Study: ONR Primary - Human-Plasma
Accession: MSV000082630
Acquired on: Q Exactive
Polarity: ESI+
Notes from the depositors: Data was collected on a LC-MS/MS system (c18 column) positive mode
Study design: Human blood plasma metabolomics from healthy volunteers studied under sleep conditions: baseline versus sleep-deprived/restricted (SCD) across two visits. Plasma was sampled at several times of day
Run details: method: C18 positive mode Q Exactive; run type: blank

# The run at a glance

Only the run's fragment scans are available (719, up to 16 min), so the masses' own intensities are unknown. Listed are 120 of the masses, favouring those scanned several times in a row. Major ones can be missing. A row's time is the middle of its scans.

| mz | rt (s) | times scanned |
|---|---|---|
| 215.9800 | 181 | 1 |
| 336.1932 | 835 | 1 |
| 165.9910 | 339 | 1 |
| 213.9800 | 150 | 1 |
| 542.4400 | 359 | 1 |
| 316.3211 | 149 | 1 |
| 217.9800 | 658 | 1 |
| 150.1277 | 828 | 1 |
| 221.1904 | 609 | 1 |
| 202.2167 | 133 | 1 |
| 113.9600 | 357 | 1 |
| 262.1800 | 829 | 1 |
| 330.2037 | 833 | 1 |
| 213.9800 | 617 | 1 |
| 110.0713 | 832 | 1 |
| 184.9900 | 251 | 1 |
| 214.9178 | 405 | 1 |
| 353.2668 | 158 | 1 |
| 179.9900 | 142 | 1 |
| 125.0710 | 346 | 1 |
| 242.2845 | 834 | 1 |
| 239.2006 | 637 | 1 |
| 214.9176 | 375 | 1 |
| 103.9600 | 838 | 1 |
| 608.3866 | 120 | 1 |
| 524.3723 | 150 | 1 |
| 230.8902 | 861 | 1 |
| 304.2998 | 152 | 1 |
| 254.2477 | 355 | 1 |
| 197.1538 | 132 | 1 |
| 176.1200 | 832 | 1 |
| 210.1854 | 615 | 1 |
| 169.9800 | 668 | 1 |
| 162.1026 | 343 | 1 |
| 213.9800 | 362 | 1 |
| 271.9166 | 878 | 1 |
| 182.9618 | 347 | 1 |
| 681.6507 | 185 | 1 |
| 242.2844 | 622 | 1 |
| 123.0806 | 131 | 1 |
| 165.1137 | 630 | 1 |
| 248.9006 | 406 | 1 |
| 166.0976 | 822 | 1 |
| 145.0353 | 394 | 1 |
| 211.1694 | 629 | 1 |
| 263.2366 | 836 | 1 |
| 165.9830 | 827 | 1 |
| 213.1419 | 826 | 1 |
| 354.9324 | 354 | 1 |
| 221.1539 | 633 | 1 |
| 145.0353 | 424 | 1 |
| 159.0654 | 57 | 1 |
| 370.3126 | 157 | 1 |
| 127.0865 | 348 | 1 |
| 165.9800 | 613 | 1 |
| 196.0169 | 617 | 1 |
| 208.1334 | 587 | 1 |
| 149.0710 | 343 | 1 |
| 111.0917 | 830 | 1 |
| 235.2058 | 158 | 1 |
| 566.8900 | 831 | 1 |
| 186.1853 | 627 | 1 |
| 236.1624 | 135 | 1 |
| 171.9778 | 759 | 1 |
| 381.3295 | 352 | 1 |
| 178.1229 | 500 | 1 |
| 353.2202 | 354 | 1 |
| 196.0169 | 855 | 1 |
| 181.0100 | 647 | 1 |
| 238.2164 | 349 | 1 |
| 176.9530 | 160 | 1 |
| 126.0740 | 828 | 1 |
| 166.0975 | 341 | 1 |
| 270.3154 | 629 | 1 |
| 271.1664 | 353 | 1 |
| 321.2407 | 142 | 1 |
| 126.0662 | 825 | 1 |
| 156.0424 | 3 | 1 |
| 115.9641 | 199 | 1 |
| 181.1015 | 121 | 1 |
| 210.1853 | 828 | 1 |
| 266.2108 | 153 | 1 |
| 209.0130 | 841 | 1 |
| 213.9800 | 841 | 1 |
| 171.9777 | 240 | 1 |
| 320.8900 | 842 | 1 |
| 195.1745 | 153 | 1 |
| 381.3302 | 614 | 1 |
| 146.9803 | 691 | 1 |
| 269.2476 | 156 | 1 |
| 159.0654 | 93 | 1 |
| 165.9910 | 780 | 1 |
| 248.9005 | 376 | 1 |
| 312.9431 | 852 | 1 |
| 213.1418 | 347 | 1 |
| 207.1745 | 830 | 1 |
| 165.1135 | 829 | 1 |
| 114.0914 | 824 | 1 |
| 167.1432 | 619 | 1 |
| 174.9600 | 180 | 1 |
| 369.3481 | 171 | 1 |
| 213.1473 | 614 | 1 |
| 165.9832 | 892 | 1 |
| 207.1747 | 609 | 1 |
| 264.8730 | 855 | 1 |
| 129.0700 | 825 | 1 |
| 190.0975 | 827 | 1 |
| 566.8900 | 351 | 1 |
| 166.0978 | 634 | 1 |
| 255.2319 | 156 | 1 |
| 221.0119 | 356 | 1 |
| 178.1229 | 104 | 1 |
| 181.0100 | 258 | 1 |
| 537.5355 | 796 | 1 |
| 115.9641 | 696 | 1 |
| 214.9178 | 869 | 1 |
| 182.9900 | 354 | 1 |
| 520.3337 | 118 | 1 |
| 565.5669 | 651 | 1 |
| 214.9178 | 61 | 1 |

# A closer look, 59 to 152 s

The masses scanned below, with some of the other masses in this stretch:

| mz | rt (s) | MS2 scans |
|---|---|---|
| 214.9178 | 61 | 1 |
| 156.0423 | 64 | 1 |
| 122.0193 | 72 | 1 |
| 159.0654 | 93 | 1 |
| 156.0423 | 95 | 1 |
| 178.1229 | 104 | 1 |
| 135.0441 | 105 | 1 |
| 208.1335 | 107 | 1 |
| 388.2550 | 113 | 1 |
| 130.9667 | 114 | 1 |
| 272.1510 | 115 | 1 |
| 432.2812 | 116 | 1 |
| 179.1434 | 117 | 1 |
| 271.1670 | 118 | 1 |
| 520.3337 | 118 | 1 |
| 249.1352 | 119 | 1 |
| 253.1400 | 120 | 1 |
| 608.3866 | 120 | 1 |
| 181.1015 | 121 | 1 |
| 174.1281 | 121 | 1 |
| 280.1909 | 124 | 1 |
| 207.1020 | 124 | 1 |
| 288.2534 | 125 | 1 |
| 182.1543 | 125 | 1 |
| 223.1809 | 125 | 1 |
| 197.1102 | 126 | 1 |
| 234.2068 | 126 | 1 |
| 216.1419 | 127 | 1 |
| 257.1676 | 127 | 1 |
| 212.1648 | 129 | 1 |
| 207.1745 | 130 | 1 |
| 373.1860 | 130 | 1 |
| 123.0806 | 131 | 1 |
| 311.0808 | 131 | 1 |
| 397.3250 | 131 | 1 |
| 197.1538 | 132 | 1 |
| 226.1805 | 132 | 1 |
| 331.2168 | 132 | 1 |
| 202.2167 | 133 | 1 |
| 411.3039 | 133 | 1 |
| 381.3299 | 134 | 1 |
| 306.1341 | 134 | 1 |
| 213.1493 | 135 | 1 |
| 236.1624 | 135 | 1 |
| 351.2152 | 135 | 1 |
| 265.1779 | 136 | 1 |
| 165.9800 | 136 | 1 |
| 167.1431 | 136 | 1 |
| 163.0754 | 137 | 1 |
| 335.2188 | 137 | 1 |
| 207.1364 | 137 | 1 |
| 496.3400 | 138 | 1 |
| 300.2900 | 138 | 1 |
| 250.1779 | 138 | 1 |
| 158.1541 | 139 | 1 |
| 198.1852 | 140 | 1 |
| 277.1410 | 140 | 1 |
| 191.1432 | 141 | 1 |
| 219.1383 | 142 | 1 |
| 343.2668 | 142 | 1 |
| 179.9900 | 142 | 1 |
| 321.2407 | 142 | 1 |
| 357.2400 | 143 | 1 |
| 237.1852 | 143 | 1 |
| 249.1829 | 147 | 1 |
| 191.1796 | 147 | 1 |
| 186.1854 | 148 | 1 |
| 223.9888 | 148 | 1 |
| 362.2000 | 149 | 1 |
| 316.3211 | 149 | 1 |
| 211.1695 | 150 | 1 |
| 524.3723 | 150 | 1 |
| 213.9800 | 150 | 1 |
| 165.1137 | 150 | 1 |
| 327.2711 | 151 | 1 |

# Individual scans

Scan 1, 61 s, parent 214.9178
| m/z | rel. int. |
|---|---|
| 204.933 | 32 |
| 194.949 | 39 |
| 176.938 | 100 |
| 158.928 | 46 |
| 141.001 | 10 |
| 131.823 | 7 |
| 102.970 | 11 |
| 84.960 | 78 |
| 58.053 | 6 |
Reads as inorganic or metal-containing ion.

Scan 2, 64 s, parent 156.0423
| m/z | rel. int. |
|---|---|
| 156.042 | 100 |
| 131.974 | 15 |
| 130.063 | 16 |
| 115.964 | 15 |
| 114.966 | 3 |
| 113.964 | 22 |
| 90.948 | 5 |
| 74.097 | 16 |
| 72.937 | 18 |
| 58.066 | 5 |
Precursor loses H3PO4 to 58.066.

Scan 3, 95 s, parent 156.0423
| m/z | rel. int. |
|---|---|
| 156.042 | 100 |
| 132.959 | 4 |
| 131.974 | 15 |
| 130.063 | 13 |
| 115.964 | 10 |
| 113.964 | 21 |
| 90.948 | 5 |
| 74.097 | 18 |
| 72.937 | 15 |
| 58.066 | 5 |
Precursor loses H3PO4 to 58.066.

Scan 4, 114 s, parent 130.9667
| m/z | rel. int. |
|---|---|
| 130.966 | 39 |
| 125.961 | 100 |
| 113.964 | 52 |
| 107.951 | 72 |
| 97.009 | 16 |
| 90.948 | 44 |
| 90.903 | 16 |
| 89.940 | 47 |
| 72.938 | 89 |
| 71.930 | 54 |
Reads as inorganic or metal-containing ion.

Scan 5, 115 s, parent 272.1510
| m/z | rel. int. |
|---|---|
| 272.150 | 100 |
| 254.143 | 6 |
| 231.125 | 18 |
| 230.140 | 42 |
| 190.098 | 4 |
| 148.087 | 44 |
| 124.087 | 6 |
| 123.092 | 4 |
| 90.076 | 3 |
Precursor loses C2H2O to 230.140.

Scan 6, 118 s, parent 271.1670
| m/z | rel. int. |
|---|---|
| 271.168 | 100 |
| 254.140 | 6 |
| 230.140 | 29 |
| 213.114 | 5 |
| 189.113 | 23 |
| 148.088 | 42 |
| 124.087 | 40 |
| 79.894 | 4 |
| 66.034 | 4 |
Ion formula probably C14H19N6+.
Annotated peaks:
- 66.034 C4H4N+
- 124.087 C6H10N3+
- 148.088 C8H10N3+
- 189.113 C10H13N4+ (C4H6N2 lost)
- 213.114 C12H13N4+ (C2H6N2 lost)
- 230.140 C12H16N5+ (C2H3N lost)
- 254.140 C14H16N5+ (NH3 lost)
- 271.168 precursor

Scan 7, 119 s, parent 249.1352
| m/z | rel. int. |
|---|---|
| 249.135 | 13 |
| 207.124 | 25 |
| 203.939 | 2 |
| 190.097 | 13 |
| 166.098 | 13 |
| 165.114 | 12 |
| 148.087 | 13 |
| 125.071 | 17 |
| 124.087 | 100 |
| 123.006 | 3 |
Ion formula probably C12H17N4O2+.
Annotated peaks:
- 124.087 C6H10N3+
- 125.071 C6H9N2O+
- 148.087 C8H10N3+
- 165.114 C8H13N4+ (C4H4O2 lost)
- 166.098 C8H12N3O+ (C4H5NO lost)
- 190.097 C10H12N3O+ (C2H5NO lost)
- 207.124 C10H15N4O+ (C2H2O lost)
- 249.135 precursor

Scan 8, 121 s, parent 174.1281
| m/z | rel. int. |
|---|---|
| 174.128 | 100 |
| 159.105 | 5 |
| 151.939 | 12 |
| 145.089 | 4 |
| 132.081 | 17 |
C12H16N+; most likely C12H15N as [M+H]+. No structure assigned.
Annotated peaks:
- 132.081 C9H10N+ (C3H6 lost)
- 145.089 C10H11N+•
- 159.105 C11H13N+•
- 174.128 precursor
Ranked candidates for C12H15N [M+H]+:
- 2,2,4-Trimethyl-1,2-dihydroquinoline, CC1=CC(C)(C)Nc2ccccc21, p=0.36
- something else, p=0.64

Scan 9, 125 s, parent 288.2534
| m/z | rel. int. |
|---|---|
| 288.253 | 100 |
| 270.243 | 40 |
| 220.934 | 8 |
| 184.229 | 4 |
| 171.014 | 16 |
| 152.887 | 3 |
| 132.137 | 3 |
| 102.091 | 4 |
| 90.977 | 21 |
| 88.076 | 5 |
Precursor loses H2O to 270.243.

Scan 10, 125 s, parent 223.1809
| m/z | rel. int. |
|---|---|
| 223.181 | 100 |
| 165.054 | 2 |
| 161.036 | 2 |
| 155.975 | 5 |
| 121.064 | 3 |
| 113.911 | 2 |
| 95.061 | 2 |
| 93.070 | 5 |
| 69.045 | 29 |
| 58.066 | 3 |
Ion formula probably C13H23N2O+. This ion alone may not settle the call.
Annotated peaks:
- 58.066 C3H8N+
- 69.045 C3H5N2+
- 93.070 C7H9+
- 95.061 C5H7N2+
- 121.064 C8H9O+
- 223.181 precursor

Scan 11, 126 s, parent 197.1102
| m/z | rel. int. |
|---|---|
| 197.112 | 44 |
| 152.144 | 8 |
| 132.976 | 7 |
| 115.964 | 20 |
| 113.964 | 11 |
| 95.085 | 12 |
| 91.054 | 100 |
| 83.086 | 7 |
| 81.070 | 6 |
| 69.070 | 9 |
Not annotated.

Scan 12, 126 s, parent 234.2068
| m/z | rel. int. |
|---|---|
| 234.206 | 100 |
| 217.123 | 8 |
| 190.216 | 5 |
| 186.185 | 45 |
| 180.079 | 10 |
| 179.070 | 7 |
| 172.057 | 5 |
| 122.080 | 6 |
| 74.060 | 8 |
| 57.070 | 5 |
The ion is C12H28NO3+.
Annotated peaks:
- 57.070 C4H9+
- 74.060 C3H8NO+
- 122.080 C4H12NO3+
- 186.185 C11H24NO+ (CH4O2 lost)
- 234.206 precursor

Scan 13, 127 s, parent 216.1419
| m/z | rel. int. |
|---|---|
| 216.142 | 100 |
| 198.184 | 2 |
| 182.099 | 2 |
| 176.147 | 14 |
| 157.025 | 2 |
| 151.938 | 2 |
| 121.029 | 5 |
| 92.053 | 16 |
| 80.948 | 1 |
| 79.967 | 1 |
Formula candidates: C11H22NOS+, score 0.49.

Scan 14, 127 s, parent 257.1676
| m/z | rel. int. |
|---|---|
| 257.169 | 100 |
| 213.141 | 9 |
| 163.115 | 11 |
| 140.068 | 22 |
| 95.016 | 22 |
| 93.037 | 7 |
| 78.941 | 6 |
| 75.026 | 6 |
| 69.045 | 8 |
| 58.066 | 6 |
No annotation.

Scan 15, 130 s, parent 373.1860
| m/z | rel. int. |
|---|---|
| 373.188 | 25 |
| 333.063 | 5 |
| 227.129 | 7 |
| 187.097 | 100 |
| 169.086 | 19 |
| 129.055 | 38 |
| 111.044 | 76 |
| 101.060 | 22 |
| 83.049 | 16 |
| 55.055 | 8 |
The ion is C18H29O8+.
Annotated peaks:
- 55.055 C4H7+
- 83.049 C5H7O+
- 101.060 C5H9O2+
- 111.044 C6H7O2+
- 129.055 C6H9O3+
- 169.086 C9H13O3+
- 187.097 C9H15O4+
- 373.188 precursor

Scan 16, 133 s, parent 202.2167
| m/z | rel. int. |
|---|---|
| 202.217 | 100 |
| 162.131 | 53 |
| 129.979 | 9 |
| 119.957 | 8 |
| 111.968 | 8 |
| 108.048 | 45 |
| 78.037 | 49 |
Ion formula probably C12H28NO+.

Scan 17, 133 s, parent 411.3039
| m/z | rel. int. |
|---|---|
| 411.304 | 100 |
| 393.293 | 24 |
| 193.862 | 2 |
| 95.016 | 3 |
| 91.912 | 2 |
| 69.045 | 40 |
Precursor loses H2O to 393.293. Formula candidates: C23H43N2O2S+, score 0.35.

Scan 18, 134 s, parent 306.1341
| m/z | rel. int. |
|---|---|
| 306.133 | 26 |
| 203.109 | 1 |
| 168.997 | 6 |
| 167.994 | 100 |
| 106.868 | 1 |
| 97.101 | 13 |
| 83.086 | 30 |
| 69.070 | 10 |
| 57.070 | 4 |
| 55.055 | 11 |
Ion formula probably C17H24NS2+.
Annotated peaks:
- 55.055 C4H7+
- 57.070 C4H9+
- 69.070 C5H9+
- 83.086 C6H11+
- 97.101 C7H13+
- 167.994 C7H6NS2+
- 306.133 precursor

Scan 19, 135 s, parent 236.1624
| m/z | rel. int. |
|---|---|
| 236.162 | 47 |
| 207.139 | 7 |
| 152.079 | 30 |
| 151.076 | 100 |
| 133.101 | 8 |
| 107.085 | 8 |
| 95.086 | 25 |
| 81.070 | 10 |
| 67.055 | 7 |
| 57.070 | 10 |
Unassigned.

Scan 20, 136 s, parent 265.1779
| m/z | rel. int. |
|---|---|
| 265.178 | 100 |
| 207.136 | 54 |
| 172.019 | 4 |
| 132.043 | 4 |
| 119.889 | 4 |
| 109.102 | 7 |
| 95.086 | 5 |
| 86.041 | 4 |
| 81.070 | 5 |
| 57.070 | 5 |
Ion formula probably C14H26NaO3+.
Annotated peaks:
- 57.070 C4H9+
- 81.070 C6H9+
- 95.086 C7H11+
- 109.102 C8H13+
- 207.136 C11H20NaO2+ (C3H6O lost)
- 265.178 precursor

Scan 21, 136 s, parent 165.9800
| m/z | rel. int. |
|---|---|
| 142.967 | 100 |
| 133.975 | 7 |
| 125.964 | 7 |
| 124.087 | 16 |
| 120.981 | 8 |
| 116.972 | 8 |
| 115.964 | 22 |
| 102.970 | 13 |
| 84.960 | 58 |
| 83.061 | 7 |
Reads as inorganic or metal-containing ion. A better scan would help confirm this.

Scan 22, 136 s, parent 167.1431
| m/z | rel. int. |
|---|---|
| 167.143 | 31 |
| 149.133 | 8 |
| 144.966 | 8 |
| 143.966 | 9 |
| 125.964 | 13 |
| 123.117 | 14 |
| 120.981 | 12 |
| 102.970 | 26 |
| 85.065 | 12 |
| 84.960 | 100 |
The ion is C11H19O+. Possibly formed in the source. Some main peaks are unassigned, so the spectrum may be mixed.

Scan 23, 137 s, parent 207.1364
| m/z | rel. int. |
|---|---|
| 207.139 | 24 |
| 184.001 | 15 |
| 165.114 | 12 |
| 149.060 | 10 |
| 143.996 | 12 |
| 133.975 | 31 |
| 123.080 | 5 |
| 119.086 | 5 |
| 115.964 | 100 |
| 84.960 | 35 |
Not annotated.

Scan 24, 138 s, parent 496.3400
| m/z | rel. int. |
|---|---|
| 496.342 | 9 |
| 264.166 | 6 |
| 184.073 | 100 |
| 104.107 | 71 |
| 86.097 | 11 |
The ion is C24H51NO7P+. Class: Glycerophospholipids.
Annotated peaks:
- 86.097 C5H12N+
- 104.107 C5H14NO+
- 184.073 C5H15NO4P+
- 496.342 precursor

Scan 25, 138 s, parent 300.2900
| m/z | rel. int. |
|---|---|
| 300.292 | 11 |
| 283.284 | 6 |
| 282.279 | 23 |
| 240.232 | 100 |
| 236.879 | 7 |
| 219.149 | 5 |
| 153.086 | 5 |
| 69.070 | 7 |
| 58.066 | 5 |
C18H38NO2+; most likely C18H37NO2 as [M+H]+. No structure assigned.
Annotated peaks:
- 58.066 C3H8N+
- 69.070 C5H9+
- 240.232 C15H30NO+ (C3H8O lost)
- 282.279 C18H36NO+ (H2O lost)
- 300.292 precursor

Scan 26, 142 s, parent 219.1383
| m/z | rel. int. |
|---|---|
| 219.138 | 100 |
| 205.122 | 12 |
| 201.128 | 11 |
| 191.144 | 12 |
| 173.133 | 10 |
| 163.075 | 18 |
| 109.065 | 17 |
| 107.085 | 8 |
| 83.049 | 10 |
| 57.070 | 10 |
The ion is C14H19O2+.
Annotated peaks:
- 57.070 C4H9+
- 83.049 C5H7O+
- 107.085 C8H11+
- 109.065 C7H9O+
- 163.075 C10H11O2+ (C4H8 lost)
- 173.133 C13H17+ (CH2O2 lost)
- 191.144 C13H19O+ (CO lost)
- 201.128 C14H17O+ (H2O lost)
- 205.122 C13H17O2+ (CH2 lost)
- 219.138 precursor

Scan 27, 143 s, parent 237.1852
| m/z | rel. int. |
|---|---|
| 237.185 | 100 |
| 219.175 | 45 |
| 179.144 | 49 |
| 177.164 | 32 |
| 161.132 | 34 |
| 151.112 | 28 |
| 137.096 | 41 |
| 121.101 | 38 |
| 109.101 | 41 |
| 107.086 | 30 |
The ion is C15H25O2+. Class: Prenol lipids.
Annotated peaks:
- 107.086 C8H11+
- 109.101 C8H13+
- 121.101 C9H13+
- 137.096 C9H13O+
- 151.112 C10H15O+ (C5H10O lost)
- 161.132 C12H17+ (C3H8O2 lost)
- 177.164 C13H21+ (C2H4O2 lost)
- 179.144 C12H19O+ (C3H6O lost)
- 219.175 C15H23O+ (H2O lost)
- 237.185 precursor

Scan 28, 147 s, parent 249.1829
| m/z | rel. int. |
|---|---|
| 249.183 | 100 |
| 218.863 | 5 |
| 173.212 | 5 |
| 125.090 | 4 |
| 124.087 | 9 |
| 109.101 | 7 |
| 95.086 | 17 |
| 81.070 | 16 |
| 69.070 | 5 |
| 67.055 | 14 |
Unassigned.

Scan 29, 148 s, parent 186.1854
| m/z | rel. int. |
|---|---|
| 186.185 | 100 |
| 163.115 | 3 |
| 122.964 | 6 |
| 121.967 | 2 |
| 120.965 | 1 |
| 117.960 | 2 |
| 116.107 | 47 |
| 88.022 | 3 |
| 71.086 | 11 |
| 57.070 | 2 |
C11H24NO+; most likely C11H23NO as [M+H]+. No structure assigned.
Annotated peaks:
- 57.070 C4H9+
- 71.086 C5H11+
- 116.107 C6H14NO+ (C5H10 lost)
- 186.185 precursor
Ranked candidates for C11H23NO [M+H]+:
- CCC(C)CNC(=O)C(C)C(C)C (in silico), p=0.12
- N-[(2S)-2-methylbutyl]hexanamide, CCCCCC(=O)NCC(C)CC, p=0.08
- 3-methyl-N-(2-methylbutyl)pentanamide, CCC(C)CNC(=O)CC(C)CC, p=0.08
- N-pentylhexanamide, CCCCCNC(=O)CCCCC, p=0.07
- something else, p=0.65

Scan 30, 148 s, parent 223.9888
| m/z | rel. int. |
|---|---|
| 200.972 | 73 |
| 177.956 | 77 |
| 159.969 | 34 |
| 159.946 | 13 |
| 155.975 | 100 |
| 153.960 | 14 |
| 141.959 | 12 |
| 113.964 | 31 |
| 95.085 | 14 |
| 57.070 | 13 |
Reads as inorganic or metal-containing ion.

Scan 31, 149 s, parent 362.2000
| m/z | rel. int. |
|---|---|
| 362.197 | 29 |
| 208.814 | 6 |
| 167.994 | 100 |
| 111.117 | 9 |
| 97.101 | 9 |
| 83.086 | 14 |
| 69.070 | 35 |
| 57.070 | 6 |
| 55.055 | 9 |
Unknown.

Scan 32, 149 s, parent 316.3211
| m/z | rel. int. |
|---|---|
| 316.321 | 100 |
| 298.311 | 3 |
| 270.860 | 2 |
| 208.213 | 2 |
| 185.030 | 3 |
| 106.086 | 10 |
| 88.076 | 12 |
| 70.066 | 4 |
The ion is C19H42NO2+.
Annotated peaks:
- 298.311 C19H40NO+ (H2O lost)
- 316.321 precursor

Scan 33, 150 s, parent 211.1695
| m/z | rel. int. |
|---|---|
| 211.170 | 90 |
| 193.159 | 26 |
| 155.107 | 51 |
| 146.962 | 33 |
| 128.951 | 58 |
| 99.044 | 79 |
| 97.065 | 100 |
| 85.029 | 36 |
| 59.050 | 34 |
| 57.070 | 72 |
The ion is C13H23O2+.
Annotated peaks:
- 57.070 C4H9+
- 59.050 C3H7O+
- 85.029 C4H5O2+
- 97.065 C6H9O+
- 99.044 C5H7O2+
- 155.107 C9H15O2+ (C4H8 lost)
- 193.159 C13H21O+ (H2O lost)
- 211.170 precursor

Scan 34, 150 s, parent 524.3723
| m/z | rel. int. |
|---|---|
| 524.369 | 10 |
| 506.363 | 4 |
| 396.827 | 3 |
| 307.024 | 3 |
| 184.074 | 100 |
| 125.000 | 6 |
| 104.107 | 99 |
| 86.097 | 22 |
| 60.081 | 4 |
lysophosphatidylcholine; LPC 18:0; C26H54NO7P; [M+H]+. The spectrum gives chain length, not branching or attachment site.
Annotated peaks:
- 86.097 C5H12N+
- 104.107 C5H14NO+
- 125.000 C2H6O4P+
- 184.074 C5H15NO4P+
- 524.369 precursor

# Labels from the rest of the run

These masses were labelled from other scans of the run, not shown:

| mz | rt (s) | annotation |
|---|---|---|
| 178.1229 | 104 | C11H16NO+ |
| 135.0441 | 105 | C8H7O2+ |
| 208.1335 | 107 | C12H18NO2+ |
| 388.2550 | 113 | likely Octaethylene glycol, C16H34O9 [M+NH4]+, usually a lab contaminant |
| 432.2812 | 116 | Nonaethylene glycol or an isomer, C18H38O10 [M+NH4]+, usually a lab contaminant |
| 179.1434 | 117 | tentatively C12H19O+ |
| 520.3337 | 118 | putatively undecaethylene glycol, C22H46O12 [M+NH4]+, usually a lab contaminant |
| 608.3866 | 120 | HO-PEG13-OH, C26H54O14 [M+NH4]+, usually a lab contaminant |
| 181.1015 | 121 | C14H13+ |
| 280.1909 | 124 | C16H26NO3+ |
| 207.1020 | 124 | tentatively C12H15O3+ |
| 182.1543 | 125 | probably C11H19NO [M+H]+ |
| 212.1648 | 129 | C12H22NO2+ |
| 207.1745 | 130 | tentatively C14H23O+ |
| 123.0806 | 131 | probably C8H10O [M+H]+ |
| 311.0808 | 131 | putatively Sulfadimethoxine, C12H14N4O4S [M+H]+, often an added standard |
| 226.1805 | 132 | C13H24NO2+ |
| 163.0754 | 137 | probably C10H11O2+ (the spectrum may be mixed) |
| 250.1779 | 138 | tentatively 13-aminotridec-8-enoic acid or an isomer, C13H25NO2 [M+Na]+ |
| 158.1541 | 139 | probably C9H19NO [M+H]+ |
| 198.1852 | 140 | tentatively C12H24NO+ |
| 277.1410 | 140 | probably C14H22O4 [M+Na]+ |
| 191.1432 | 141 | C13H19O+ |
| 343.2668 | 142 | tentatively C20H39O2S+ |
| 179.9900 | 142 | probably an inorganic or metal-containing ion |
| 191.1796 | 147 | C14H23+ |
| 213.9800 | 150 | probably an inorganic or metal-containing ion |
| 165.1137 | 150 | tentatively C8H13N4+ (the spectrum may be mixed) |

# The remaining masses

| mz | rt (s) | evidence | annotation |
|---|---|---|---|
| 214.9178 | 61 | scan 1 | probably an inorganic or metal-containing ion |
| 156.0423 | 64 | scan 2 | unknown |
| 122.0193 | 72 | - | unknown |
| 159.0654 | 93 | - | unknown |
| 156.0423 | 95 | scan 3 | unknown |
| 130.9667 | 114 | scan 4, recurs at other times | probably an inorganic or metal-containing ion (perhaps background, or a peak's tail) |
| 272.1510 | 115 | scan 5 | unknown |
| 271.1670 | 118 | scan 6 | tentatively C14H19N6+ |
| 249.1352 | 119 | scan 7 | tentatively C12H17N4O2+ |
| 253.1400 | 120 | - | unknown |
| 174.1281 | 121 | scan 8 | probably C12H15N [M+H]+ |
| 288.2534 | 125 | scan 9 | unknown |
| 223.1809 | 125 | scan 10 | tentatively C13H23N2O+ |
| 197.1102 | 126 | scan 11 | unknown |
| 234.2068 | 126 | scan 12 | C12H28NO3+ |
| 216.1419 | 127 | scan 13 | unknown |
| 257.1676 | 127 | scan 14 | unknown |
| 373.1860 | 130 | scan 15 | C18H29O8+ |
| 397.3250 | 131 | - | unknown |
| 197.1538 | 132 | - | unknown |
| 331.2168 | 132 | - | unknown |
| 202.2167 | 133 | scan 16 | tentatively C12H28NO+ |
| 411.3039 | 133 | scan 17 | unknown |
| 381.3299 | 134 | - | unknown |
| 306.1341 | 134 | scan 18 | tentatively C17H24NS2+ |
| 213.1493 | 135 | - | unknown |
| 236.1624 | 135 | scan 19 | unknown |
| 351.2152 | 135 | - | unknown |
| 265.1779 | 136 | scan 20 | tentatively C14H26NaO3+ |
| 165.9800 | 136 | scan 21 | probably an inorganic or metal-containing ion |
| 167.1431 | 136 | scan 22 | probably C11H19O+ (the spectrum may be mixed) |
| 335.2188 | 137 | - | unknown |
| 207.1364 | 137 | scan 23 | unknown |
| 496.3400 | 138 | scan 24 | C24H51NO7P+ |
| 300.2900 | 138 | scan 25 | probably C18H37NO2 [M+H]+ |
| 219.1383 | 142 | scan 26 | C14H19O2+ |
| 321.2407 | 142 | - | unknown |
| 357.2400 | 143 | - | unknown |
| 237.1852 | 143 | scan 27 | C15H25O2+ |
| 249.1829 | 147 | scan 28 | unknown |
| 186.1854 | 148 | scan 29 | probably C11H23NO [M+H]+ |
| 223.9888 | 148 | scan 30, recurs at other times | probably an inorganic or metal-containing ion (perhaps background, or a peak's tail) |
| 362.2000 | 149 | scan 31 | unknown |
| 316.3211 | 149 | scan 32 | C19H42NO2+ |
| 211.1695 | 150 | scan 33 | C13H23O2+ |
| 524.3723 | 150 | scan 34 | LPC 18:0, C26H54NO7P [M+H]+ |
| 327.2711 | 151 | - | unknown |